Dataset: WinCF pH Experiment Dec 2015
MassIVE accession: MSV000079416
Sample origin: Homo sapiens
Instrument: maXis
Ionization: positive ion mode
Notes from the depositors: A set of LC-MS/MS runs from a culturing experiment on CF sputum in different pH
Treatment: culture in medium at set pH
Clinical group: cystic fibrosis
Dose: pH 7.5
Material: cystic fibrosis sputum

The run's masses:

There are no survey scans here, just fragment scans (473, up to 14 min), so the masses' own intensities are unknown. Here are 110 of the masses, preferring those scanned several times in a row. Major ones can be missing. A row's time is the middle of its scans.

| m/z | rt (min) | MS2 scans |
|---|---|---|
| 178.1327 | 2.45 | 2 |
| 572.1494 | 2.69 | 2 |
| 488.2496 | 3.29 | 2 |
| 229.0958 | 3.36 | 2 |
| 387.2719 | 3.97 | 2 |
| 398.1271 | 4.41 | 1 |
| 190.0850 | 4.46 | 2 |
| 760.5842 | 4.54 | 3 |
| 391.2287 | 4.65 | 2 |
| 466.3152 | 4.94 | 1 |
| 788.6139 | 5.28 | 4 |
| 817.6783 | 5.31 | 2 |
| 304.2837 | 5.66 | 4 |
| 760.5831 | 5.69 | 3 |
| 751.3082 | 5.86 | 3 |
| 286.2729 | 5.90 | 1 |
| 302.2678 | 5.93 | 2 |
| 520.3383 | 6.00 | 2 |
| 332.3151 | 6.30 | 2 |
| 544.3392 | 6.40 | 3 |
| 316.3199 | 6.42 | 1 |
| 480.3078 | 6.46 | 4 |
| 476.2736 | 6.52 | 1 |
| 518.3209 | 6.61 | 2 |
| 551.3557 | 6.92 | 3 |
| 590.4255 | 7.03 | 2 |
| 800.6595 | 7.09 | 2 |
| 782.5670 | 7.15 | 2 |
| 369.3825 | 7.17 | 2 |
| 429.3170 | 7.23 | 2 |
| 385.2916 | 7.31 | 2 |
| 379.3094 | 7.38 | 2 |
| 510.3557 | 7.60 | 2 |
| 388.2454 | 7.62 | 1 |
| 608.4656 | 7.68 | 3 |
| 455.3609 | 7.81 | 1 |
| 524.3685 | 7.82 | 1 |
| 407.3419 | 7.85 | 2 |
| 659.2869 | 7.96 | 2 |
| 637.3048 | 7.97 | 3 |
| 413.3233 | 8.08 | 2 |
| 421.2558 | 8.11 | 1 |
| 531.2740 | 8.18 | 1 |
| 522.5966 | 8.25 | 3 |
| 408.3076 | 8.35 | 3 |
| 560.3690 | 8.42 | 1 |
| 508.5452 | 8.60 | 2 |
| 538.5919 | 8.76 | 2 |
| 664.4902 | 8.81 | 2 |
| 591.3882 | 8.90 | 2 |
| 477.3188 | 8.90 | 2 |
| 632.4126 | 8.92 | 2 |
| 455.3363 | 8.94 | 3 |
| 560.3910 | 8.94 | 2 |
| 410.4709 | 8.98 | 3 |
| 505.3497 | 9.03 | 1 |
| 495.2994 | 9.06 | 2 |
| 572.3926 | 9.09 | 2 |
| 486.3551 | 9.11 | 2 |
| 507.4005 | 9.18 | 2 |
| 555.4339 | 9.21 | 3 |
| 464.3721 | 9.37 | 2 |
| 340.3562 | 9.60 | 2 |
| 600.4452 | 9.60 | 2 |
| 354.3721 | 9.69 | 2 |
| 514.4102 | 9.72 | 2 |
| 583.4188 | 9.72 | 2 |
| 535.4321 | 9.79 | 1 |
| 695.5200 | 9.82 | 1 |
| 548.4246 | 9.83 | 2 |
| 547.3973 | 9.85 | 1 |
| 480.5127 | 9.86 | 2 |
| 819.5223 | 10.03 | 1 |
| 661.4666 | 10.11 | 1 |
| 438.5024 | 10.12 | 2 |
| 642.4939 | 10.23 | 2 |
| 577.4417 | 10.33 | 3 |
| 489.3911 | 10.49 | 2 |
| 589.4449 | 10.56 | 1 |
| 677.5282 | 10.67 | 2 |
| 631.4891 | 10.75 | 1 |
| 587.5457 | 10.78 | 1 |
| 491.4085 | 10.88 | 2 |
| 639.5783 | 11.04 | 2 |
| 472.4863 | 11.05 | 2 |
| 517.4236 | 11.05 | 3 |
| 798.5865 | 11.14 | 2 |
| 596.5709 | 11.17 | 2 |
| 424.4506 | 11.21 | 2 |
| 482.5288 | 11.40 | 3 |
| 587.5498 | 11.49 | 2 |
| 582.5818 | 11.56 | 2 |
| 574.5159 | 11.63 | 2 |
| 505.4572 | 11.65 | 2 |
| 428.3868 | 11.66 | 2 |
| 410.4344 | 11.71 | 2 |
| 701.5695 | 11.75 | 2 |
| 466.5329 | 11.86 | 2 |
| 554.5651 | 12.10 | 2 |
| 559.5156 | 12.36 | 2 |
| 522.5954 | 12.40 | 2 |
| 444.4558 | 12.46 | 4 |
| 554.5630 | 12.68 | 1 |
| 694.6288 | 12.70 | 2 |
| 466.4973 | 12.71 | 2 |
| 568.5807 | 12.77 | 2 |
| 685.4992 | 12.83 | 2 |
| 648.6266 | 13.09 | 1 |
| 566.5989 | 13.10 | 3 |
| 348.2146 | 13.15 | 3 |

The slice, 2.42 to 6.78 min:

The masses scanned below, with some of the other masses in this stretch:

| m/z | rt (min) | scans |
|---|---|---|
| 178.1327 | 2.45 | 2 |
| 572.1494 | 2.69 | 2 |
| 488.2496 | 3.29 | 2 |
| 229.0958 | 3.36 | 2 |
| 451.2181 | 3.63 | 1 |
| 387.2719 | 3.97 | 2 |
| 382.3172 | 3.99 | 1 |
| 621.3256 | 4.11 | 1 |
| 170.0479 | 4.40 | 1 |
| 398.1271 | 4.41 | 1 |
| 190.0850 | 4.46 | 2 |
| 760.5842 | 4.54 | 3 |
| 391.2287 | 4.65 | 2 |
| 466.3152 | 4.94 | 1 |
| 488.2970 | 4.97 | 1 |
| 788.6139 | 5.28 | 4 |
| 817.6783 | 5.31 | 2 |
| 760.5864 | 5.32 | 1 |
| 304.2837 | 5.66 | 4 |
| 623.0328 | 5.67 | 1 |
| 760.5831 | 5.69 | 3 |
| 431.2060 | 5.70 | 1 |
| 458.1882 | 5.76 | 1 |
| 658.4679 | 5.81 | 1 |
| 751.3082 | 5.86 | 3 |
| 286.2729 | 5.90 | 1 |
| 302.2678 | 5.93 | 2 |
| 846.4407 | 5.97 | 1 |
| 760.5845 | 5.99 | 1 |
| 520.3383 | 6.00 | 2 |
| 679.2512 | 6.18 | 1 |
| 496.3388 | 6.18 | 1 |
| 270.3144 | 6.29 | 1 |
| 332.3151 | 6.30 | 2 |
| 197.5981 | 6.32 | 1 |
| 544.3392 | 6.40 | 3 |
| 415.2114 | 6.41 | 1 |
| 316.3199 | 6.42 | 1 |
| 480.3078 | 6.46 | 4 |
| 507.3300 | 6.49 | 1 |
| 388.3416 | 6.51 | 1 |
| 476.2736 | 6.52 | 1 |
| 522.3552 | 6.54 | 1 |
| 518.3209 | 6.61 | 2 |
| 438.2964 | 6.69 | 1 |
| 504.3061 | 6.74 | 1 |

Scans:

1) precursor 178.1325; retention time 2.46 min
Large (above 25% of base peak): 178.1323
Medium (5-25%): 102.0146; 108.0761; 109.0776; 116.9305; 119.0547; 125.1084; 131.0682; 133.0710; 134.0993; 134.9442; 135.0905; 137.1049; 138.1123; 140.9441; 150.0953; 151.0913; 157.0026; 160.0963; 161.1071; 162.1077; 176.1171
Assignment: Ion formula probably C10H16N3+. This scan alone may not settle the call. Some main peaks are unassigned, so the spectrum may be mixed.

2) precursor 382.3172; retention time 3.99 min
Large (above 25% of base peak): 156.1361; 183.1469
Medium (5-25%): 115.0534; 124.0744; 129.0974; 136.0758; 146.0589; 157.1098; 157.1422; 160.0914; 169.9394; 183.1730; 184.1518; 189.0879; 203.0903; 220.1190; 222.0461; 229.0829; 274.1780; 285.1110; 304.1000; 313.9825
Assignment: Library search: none. No formula scored well. Small ions: 136.0758 C8H10NO+, 115.0534 C9H7+.

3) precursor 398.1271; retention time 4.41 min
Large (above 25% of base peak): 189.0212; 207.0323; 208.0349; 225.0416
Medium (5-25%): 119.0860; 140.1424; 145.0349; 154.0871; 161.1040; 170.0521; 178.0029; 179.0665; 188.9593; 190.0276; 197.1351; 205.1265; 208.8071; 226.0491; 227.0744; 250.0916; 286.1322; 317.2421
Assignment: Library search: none. No formula scored well. Small ions: 140.1424 C9H18N+, 119.0860 C9H11+.

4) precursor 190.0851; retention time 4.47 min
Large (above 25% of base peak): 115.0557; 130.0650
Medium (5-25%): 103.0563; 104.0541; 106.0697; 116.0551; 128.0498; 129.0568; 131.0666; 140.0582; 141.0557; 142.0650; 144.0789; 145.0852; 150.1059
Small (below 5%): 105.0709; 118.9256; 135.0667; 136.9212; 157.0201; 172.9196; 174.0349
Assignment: Ion C11H12NO2+, likely [M+H]+ of C11H11NO2; structure open. Confidence 0.97.
Peaks:
128.0498 C9H6N+ (loss of C2H6O2)
130.0650 C9H8N+ (loss of C2H4O2)
142.0650 C10H8N+ (loss of CH4O2)

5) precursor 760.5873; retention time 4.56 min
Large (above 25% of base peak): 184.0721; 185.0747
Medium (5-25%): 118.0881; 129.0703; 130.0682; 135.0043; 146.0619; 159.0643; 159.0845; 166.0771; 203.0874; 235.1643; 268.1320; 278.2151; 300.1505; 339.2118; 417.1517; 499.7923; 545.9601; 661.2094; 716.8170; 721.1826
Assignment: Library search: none. No formula scored well. Small ions: 129.0703 C10H9+.

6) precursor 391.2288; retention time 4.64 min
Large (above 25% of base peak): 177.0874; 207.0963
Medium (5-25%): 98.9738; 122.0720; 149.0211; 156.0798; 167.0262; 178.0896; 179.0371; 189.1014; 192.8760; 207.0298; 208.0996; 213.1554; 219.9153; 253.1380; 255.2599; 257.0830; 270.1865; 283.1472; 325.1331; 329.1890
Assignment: Likely Hexa(methoxymethyl)melamine, COCN(COC)c1nc(N(COC)COC)nc(N(COC)COC)n1 (C15H30N6O6, [M+H]+). Confidence 0.84.
Peaks:
156.0798 C11H10N+
189.1014 C11H13N2O+
207.0963 C7H15N2O5+
253.1380 C9H21N2O6+
Ranked candidates for C15H30N6O6 [M+H]+:
Hexa(methoxymethyl)melamine, COCN(COC)c1nc(N(COC)COC)nc(N(COC)COC)n1: 84%
something else: 16%

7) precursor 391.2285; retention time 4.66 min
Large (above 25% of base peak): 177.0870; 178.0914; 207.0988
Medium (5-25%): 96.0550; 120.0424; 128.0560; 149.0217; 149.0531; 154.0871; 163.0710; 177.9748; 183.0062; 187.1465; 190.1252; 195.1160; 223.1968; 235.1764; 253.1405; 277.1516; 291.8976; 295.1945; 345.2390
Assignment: Likely Hexa(methoxymethyl)melamine, COCN(COC)c1nc(N(COC)COC)nc(N(COC)COC)n1 (C15H30N6O6, [M+H]+). Confidence 0.75. Likely class: Organonitrogen compounds.
Peaks:
96.0550 C4H6N3+
207.0988 C8H11N6O+
235.1764 C9H23N4O3+
295.1945 C11H27N4O5+ (loss of C4H4N2O)
Ranked candidates for C15H30N6O6 [M+H]+:
Hexa(methoxymethyl)melamine, COCN(COC)c1nc(N(COC)COC)nc(N(COC)COC)n1: 75%
something else: 25%

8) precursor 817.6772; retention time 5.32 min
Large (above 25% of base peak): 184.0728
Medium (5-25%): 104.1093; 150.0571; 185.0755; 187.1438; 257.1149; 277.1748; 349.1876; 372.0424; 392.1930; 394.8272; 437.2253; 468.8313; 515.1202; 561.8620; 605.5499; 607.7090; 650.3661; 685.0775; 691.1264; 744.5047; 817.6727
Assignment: Tentatively the lipid PC O-38:2 (C46H90NO7P, [M+NH4]+). Confidence 0.53.
Peaks:
184.0728 C5H15NO4P+
187.1438 C9H19N2O2+
605.5499 C39H73O4+
817.6727 C46H94N2O7P+ (precursor)

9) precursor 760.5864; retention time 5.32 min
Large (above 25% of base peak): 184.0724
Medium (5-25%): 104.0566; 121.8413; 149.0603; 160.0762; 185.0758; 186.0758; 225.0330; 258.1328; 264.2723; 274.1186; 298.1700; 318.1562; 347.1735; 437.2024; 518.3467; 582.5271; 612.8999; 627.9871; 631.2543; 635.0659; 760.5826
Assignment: Tentatively the lipid PC 34:1 (C42H82NO8P, [M+H]+). This scan alone may not settle the call. Confidence 0.65.
Peaks:
160.0762 C10H10NO+
184.0724 C5H15NO4P+
258.1328 C12H20NO5+
274.1186 C12H21NO4P+
347.1735 C20H28O3P+
760.5826 C42H83NO8P+ (precursor)

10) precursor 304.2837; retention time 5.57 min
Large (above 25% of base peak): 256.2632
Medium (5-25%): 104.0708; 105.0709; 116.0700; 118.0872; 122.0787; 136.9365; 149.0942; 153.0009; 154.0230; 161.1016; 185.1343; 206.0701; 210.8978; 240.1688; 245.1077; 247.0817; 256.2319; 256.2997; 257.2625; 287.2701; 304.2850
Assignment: Ion formula probably C17H38NO3+. Confidence 0.86.
Peaks:
104.0708 C4H10NO2+
116.0700 C5H10NO2+
256.2632 C16H34NO+ (loss of CH4O2)
304.2850 C17H38NO3+ (precursor)

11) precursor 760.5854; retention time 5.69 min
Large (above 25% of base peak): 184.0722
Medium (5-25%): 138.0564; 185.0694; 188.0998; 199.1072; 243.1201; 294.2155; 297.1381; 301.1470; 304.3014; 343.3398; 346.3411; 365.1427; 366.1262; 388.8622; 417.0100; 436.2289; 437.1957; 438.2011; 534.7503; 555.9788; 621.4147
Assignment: Composition C42H83NO8P+; not identified further. This scan alone may not settle the call.

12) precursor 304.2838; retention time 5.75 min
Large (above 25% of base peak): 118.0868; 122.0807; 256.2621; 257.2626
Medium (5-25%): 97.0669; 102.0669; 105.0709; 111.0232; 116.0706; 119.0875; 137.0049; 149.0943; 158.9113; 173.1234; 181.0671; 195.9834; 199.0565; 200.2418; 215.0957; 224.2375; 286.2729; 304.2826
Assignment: Ion formula probably C17H38NO3+. Confidence 0.72.
Peaks:
116.0706 C5H10NO2+
118.0868 C5H12NO2+
122.0807 C4H12NO3+
224.2375 C15H30N+
256.2621 C16H34NO+ (loss of CH4O2)
286.2729 C17H36NO2+ (loss of H2O)
304.2826 C17H38NO3+ (precursor)

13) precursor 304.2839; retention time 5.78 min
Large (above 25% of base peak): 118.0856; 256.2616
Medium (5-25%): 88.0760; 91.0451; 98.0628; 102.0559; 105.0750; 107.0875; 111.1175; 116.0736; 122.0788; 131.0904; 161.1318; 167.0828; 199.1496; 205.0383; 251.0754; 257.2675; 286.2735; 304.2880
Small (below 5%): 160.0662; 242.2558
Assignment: Ion formula probably C17H38NO3+. Confidence 0.67.
Peaks:
88.0760 C4H10NO+
111.1175 C8H15+
118.0856 C5H12NO2+
161.1318 C12H17+
256.2616 C16H34NO+ (loss of CH4O2)
286.2735 C17H36NO2+ (loss of H2O)

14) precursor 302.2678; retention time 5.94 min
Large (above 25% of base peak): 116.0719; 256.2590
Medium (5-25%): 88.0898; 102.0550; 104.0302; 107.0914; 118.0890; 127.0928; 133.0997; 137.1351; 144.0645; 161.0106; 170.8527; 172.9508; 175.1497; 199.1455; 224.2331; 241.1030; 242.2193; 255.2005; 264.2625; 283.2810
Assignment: Ion formula probably C17H36NO3+. Some main peaks are unassigned, so the spectrum may be mixed.

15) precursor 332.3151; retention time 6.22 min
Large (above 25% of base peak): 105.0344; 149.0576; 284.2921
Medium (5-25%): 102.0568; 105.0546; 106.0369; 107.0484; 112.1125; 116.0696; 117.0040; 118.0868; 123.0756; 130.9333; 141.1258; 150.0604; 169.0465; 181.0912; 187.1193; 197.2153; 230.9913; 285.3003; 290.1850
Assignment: Ion formula probably C19H42NO3+. This scan alone may not settle the call. Some main peaks are unassigned, so the spectrum may be mixed.

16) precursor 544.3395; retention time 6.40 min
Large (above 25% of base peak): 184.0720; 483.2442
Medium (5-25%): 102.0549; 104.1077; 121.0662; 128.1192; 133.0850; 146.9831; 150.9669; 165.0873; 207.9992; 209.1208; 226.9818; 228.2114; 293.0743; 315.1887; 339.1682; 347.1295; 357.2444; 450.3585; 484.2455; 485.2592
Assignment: Ion C28H51NO7P+, likely [M+H]+ of C28H50NO7P; structure open. This scan alone may not settle the call. Confidence 0.80.
Peaks:
102.0549 C4H8NO2+
104.1077 C5H14NO+
146.9831 C4H4O4P+
184.0720 C5H15NO4P+
207.9992 C5H7NO6P+
450.3585 C27H48NO4+ (loss of CH3O3P)

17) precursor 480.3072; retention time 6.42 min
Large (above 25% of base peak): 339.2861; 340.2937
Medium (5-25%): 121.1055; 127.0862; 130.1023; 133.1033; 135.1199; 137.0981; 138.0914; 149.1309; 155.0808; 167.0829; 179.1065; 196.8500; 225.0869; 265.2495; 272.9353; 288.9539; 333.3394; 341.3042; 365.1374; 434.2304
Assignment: Ion formula probably C23H47NO7P+. Confidence 0.82.
Peaks:
138.0914 C8H12NO+
149.1309 C11H17+
167.0829 C6H16O3P+
179.1065 C11H15O2+
225.0869 C8H18O5P+
339.2861 C21H39O3+
341.3042 C21H41O3+

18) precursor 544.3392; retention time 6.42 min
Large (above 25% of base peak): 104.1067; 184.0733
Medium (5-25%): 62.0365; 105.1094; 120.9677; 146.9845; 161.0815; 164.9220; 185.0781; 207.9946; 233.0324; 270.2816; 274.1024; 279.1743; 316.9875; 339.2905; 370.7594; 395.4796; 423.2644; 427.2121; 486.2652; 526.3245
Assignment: Ion formula probably C28H51NO7P+. Confidence 0.63.
Peaks:
104.1067 C5H14NO+
120.9677 C2H2O4P+
146.9845 C4H4O4P+
184.0733 C5H15NO4P+
274.1024 C8H21NO7P+
279.1743 C20H23O+
423.2644 C24H40O4P+
427.2121 C21H34NO6P+•
526.3245 C28H49NO6P+ (loss of H2O)

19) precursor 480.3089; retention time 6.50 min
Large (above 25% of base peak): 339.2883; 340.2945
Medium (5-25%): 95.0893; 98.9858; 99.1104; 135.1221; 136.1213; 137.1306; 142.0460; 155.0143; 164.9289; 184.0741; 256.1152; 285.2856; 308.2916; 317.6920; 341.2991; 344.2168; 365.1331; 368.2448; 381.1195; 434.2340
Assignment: Ion formula probably C23H47NO7P+. This scan alone may not settle the call.

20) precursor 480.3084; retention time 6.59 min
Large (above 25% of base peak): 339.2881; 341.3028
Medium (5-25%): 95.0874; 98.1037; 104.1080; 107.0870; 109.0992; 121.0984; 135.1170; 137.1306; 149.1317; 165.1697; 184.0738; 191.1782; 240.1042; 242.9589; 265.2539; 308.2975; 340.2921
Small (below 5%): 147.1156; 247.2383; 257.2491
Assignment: Ion formula probably C23H47NO7P+. Confidence 0.89. Likely class: Glycerophospholipids. This scan alone may not settle the call.
Peaks:
135.1170 C10H15+
147.1156 C11H15+
149.1317 C11H17+
191.1782 C14H23+
339.2881 C21H39O3+
341.3028 C21H41O3+

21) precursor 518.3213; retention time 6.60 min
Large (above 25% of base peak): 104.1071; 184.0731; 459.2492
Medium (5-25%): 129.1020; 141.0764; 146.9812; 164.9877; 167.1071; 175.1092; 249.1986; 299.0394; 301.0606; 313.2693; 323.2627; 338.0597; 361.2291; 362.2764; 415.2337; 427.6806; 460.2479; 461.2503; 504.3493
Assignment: Composition C24H50NNaO7P+; not identified further. This scan alone may not settle the call. Confidence 0.94.
Peaks:
104.1071 C5H14NO+
146.9812 C2H5NaO4P+
167.1071 C10H15O2+
459.2492 C21H41NaO7P+ (loss of C3H9N)

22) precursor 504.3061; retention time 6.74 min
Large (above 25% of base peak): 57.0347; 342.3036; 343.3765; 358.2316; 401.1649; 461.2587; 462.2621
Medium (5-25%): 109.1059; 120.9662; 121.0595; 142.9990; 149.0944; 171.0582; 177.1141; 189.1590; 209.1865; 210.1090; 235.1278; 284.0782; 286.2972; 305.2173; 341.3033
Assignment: Ion formula probably C23H48NNaO7P+. This scan alone may not settle the call.

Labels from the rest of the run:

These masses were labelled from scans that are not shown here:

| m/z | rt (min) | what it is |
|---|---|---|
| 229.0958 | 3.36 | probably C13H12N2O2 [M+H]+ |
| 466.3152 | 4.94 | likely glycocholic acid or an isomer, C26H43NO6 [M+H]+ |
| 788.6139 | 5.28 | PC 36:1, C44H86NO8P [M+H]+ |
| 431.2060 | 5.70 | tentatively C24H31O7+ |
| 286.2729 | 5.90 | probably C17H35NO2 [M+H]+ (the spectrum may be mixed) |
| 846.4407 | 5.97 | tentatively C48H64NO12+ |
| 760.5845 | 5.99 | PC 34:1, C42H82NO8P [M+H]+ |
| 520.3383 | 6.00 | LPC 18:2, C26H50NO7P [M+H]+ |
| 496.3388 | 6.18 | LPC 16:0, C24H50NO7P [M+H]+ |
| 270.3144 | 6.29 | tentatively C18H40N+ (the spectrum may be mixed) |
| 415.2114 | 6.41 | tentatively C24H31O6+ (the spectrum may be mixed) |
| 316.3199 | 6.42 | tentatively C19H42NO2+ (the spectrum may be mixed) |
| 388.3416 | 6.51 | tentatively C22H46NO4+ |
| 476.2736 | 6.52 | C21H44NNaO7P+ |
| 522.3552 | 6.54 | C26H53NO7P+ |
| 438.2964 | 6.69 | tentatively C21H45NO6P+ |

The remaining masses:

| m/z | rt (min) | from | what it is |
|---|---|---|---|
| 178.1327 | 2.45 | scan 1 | tentatively C10H16N3+ (the spectrum may be mixed) |
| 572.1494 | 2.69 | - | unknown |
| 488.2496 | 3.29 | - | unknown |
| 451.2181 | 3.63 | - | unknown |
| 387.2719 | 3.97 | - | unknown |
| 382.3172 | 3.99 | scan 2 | unknown |
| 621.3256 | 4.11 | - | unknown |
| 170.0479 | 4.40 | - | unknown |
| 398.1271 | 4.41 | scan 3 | unknown |
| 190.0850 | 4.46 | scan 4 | probably C11H11NO2 [M+H]+ |
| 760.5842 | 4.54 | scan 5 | unknown |
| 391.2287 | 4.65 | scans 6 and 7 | likely Hexa(methoxymethyl)melamine, C15H30N6O6 [M+H]+, usually a lab contaminant |
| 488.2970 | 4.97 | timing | probably [M+Na]+ of the molecule that gives 466.3152 (likely glycocholic acid or an isomer) |
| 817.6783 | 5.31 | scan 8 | tentatively PC O-38:2, C46H90NO7P [M+NH4]+ |
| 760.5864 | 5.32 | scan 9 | tentatively PC 34:1, C42H82NO8P [M+H]+ |
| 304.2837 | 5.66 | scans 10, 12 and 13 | tentatively C17H38NO3+ |
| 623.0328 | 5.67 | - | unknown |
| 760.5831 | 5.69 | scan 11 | probably C42H83NO8P+ |
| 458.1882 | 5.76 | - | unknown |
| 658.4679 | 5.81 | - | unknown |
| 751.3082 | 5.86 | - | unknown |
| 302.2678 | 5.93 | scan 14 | tentatively C17H36NO3+ (the spectrum may be mixed) |
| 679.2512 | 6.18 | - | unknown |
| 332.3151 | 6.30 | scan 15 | tentatively C19H42NO3+ (the spectrum may be mixed) |
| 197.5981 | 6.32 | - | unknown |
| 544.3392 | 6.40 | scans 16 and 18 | probably C28H50NO7P [M+H]+ |
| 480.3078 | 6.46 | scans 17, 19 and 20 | tentatively C23H47NO7P+ |
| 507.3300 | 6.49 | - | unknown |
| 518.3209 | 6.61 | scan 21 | probably C24H50NNaO7P+ |
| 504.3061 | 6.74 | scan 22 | tentatively C23H48NNaO7P+ |

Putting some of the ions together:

- At 4.94 min, 2 masses probably come from one molecule, likely glycocholic acid or an isomer (C26H43NO6): 466.3152 [M+H]+ and 488.2970 [M+Na]+.